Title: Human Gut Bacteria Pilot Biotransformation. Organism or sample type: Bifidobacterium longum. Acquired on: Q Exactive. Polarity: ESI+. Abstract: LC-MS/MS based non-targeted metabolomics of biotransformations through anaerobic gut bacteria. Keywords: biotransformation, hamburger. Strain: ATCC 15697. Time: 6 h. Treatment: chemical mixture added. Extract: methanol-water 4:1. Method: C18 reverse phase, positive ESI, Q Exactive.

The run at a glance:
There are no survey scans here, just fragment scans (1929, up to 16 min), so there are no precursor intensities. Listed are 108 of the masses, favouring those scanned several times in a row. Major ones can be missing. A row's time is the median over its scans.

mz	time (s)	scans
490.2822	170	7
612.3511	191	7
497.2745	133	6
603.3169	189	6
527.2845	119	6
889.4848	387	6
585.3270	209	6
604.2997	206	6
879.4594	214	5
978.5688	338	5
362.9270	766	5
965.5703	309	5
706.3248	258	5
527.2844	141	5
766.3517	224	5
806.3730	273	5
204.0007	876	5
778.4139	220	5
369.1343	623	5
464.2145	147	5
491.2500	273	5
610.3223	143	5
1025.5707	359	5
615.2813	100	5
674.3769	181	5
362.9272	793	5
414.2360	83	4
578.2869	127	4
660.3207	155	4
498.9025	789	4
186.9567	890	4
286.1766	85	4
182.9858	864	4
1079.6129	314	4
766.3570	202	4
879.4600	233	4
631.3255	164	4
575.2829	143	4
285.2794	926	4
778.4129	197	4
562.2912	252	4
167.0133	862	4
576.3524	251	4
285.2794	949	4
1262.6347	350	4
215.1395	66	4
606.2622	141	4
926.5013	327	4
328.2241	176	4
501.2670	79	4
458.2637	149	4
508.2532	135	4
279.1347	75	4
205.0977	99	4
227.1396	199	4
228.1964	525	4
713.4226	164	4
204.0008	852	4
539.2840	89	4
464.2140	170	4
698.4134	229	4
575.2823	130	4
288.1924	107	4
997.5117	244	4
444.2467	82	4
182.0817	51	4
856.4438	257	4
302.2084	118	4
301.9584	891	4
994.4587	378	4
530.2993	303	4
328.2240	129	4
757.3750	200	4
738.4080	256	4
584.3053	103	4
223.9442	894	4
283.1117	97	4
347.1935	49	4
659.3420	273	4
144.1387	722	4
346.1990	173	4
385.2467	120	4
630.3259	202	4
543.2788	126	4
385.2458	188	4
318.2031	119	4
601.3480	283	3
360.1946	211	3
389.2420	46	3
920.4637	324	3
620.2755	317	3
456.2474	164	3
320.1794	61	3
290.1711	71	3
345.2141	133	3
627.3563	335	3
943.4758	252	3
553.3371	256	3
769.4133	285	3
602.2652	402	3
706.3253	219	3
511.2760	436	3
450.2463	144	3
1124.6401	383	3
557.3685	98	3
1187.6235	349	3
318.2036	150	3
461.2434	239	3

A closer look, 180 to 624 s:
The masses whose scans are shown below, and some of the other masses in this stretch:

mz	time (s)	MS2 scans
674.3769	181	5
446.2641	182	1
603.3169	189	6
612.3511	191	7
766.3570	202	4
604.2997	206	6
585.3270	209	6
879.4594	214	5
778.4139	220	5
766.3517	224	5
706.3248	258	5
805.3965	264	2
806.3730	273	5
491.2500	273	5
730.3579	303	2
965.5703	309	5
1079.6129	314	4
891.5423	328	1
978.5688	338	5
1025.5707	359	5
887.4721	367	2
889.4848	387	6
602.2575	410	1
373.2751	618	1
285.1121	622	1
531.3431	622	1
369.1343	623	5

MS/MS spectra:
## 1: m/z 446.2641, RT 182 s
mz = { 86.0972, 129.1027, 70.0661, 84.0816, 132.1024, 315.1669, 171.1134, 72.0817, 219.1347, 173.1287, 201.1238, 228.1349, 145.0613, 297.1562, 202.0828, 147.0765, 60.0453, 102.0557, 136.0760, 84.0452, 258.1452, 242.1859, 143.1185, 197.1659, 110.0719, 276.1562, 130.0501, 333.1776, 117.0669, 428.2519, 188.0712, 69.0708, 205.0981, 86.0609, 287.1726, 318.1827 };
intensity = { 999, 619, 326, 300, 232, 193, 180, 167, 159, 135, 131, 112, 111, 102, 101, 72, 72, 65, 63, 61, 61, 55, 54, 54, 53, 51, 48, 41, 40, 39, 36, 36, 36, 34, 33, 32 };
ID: Likely formula C19H35N5O7 ([M+H]+, ion C19H36N5O7+). This scan alone may not settle the call. (p = 0.73).
Peaks:
  60.0453: C2H6NO+
  70.0661: C4H8N+
  72.0817: C4H10N+
  84.0452: C4H6NO+
  84.0816: C5H10N+
  86.0972: C5H12N+
  102.0557: C4H8NO2+
  110.0719: C5H8N3+
  117.0669: C4H9N2O2+
  129.1027: C6H13N2O+
  130.0501: C5H8NO3+
  132.1024: C6H14NO2+
  136.0760: C8H10NO+
  143.1185: C7H15N2O+
  145.0613: C5H9N2O3+
  147.0765: C5H11N2O3+
  171.1134: C8H15N2O2+
  173.1287: C8H17N2O2+
  197.1659: C11H21N2O+
  201.1238: C9H17N2O3+
  202.0828: C7H12N3O4+
  219.1347: C9H19N2O4+
  228.1349: C10H18N3O3+
  258.1452: C11H20N3O4+
  276.1562: C11H22N3O5+
  297.1562: C13H21N4O4+
  315.1669: C13H23N4O5+
  333.1776: C13H25N4O6+

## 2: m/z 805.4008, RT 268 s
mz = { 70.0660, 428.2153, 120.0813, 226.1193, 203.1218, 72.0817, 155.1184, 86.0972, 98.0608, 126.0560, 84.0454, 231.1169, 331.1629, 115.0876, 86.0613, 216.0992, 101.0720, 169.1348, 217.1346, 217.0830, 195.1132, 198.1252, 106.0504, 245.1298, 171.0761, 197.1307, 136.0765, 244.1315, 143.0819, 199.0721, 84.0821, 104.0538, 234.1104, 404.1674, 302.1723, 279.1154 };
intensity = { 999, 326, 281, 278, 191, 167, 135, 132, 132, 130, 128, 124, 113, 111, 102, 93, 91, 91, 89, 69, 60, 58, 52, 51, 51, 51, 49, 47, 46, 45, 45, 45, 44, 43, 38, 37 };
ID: Fragments with one fitting formula: 169.1348 C9H17N2O+, 155.1184 C8H15N2O+, 126.0560 C6H8NO2+, 120.0813 C8H10N+, 115.0876 C5H11N2O+, 106.0504 C3H8NO3+, 98.0608 C5H8NO+, 86.0972 C5H12N+, 70.0660 C4H8N+.

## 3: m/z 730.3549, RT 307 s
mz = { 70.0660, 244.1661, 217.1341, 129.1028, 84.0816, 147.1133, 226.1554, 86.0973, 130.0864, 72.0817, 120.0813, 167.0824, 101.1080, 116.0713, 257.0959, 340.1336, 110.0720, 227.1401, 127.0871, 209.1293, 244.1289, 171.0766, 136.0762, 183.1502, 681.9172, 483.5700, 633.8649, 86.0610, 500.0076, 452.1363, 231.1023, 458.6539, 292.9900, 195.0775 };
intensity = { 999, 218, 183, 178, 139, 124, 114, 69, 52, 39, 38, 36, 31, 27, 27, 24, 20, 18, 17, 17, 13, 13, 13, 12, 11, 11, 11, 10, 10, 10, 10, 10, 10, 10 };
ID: Fragments with one fitting formula: 147.1133 C6H15N2O2+, 130.0864 C6H12NO2+, 129.1028 C6H13N2O+, 86.0973 C5H12N+, 84.0816 C5H10N+.

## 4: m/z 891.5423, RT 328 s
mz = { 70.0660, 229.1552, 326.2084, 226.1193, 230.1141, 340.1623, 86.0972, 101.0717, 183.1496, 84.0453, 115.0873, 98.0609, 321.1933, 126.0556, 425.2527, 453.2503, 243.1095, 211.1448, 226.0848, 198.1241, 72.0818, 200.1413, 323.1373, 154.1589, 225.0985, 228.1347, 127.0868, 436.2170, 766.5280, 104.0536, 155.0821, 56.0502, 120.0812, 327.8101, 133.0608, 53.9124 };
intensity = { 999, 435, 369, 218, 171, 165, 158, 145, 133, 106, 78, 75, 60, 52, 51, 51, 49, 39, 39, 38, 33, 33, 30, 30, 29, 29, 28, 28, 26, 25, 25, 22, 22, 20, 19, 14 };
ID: Fragments with one fitting formula: 126.0556 C6H8NO2+, 115.0873 C5H11N2O+, 101.0717 C4H9N2O+, 98.0609 C5H8NO+, 86.0972 C5H12N+, 84.0453 C4H6NO+.

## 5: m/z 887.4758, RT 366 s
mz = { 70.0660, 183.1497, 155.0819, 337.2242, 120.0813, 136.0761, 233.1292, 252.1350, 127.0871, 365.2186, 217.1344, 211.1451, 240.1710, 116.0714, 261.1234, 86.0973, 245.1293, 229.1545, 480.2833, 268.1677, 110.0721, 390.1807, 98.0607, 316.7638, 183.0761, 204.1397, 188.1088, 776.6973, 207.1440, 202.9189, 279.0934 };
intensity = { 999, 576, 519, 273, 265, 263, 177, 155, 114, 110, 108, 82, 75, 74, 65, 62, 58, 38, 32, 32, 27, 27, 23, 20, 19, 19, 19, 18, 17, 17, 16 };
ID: Fragments with one fitting formula: 155.0819 C7H11N2O2+, 136.0761 C8H10NO+, 127.0871 C6H11N2O+, 120.0813 C8H10N+, 116.0714 C5H10NO2+, 86.0973 C5H12N+, 70.0660 C4H8N+.

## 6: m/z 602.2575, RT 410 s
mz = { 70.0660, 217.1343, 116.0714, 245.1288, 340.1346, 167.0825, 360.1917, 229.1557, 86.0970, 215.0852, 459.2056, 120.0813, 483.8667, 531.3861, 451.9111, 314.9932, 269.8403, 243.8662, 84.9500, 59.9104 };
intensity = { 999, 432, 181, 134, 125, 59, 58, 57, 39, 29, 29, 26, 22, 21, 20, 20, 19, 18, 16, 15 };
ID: Fragments with one fitting formula: 167.0825 C8H11N2O2+, 116.0714 C5H10NO2+, 70.0660 C4H8N+.

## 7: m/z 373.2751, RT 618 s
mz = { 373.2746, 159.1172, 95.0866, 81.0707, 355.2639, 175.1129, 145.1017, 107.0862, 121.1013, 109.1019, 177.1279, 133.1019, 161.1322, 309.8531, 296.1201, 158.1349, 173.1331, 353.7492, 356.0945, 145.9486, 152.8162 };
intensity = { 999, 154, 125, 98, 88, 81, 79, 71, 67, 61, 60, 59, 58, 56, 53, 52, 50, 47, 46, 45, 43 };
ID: Tentatively CC(CCC(=O)O)C1CCC2C3CC(=O)C4CC(O)CCC4(C)C3CCC12C (C24H38O4, [M+H-H2O]+). (p = 0.69). Likely class: Steroids and steroid derivatives.
Chance of each structure for C24H38O4 [M+H-H2O]+:
  CC(CCC(=O)O)C1CCC2C3CC(=O)C4CC(O)CCC4(C)C3CCC12C (0.69)
  3a,7k-chenodeoxy-cholic-acid, CC(CCC(=O)O)C1CCC2C3C(=O)CC4CC(O)CCC4(C)C3CCC12C (0.05)
  other (0.26)
Peaks:
  81.0707: C6H9+
  95.0866: C7H11+
  107.0862: C8H11+
  109.1019: C8H13+
  121.1013: C9H13+
  133.1019: C10H13+
  145.1017: C11H13+
  159.1172: C12H15+
  161.1322: C12H17+
  173.1331: C13H17+
  175.1129: C12H15O+
  177.1279: C12H17O+
  355.2639: C24H35O2+ (H2O lost)
  373.2746: C24H37O3+ (precursor)

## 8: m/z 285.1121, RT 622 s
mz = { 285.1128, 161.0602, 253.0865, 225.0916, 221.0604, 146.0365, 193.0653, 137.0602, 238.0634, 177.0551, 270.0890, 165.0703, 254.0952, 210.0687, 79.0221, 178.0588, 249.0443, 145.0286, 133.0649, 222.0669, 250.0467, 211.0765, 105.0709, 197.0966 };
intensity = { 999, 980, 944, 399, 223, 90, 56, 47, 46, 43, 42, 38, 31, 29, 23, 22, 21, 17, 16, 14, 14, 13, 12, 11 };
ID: Tentatively guaiacyl chalcone, COc1cc(C=CC(O)c2ccc(O)c(OC)c2)ccc1O (C17H18O5, [M+H-H2O]+). (p = 0.54).
Chance of each structure:
  guaiacyl chalcone, COc1cc(C=CC(O)c2ccc(O)c(OC)c2)ccc1O as [M+H-H2O]+ (0.54)
  COc1cc(C=C=Cc2ccc(O)c(OC)c2)ccc1O as [M+H]+ (0.04)
  other (0.42)
Peaks:
  137.0602: C8H9O2+
  161.0602: C10H9O2+
  177.0551: C10H9O3+
  193.0653: C14H9O+ (C3H8O3 lost)
  221.0604: C15H9O2+
  225.0916: C15H13O2+ (C2H4O2 lost)
  253.0865: C16H13O3+ (CH4O lost)
  285.1128: C17H17O4+ (precursor)

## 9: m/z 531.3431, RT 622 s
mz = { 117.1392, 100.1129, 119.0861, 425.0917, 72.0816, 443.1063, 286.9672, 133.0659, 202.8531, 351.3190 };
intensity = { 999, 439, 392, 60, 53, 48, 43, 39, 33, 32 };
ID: Fragments with one fitting formula: 119.0861 C9H11+, 117.1392 C6H17N2+, 100.1129 C6H14N+, 72.0816 C4H10N+.

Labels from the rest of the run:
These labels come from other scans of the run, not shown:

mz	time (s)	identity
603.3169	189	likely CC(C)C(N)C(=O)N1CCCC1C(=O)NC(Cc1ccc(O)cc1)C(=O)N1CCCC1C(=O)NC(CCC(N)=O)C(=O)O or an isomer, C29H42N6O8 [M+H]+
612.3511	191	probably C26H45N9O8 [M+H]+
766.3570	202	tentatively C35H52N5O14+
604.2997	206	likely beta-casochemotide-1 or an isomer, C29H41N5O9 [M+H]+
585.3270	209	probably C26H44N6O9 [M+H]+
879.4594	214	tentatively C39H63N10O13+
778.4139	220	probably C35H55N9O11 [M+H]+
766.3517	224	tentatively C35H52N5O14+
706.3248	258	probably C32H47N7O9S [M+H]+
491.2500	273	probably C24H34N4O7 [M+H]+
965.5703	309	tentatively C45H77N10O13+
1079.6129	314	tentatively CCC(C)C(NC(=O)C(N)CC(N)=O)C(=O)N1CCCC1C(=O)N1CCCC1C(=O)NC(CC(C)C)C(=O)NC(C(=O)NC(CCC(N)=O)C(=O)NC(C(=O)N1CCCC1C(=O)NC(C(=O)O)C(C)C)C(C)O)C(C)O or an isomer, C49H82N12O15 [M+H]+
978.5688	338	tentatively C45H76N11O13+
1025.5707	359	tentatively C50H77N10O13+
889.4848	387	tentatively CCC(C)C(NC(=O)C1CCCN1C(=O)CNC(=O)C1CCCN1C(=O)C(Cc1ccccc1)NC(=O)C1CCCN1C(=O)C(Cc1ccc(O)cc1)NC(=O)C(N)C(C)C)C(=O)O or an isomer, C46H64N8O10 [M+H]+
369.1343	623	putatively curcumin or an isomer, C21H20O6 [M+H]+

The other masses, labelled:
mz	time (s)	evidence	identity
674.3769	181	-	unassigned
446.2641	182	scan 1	probably C19H35N5O7 [M+H]+
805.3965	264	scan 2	unassigned
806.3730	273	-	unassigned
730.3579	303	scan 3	unassigned
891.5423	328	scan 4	unassigned
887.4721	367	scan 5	unassigned
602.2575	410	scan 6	unassigned
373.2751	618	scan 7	tentatively CC(CCC(=O)O)C1CCC2C3CC(=O)C4CC(O)CCC4(C)C3CCC12C, C24H38O4 [M+H-H2O]+
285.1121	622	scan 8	tentatively guaiacyl chalcone, C17H18O5 [M+H-H2O]+
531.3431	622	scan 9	unassigned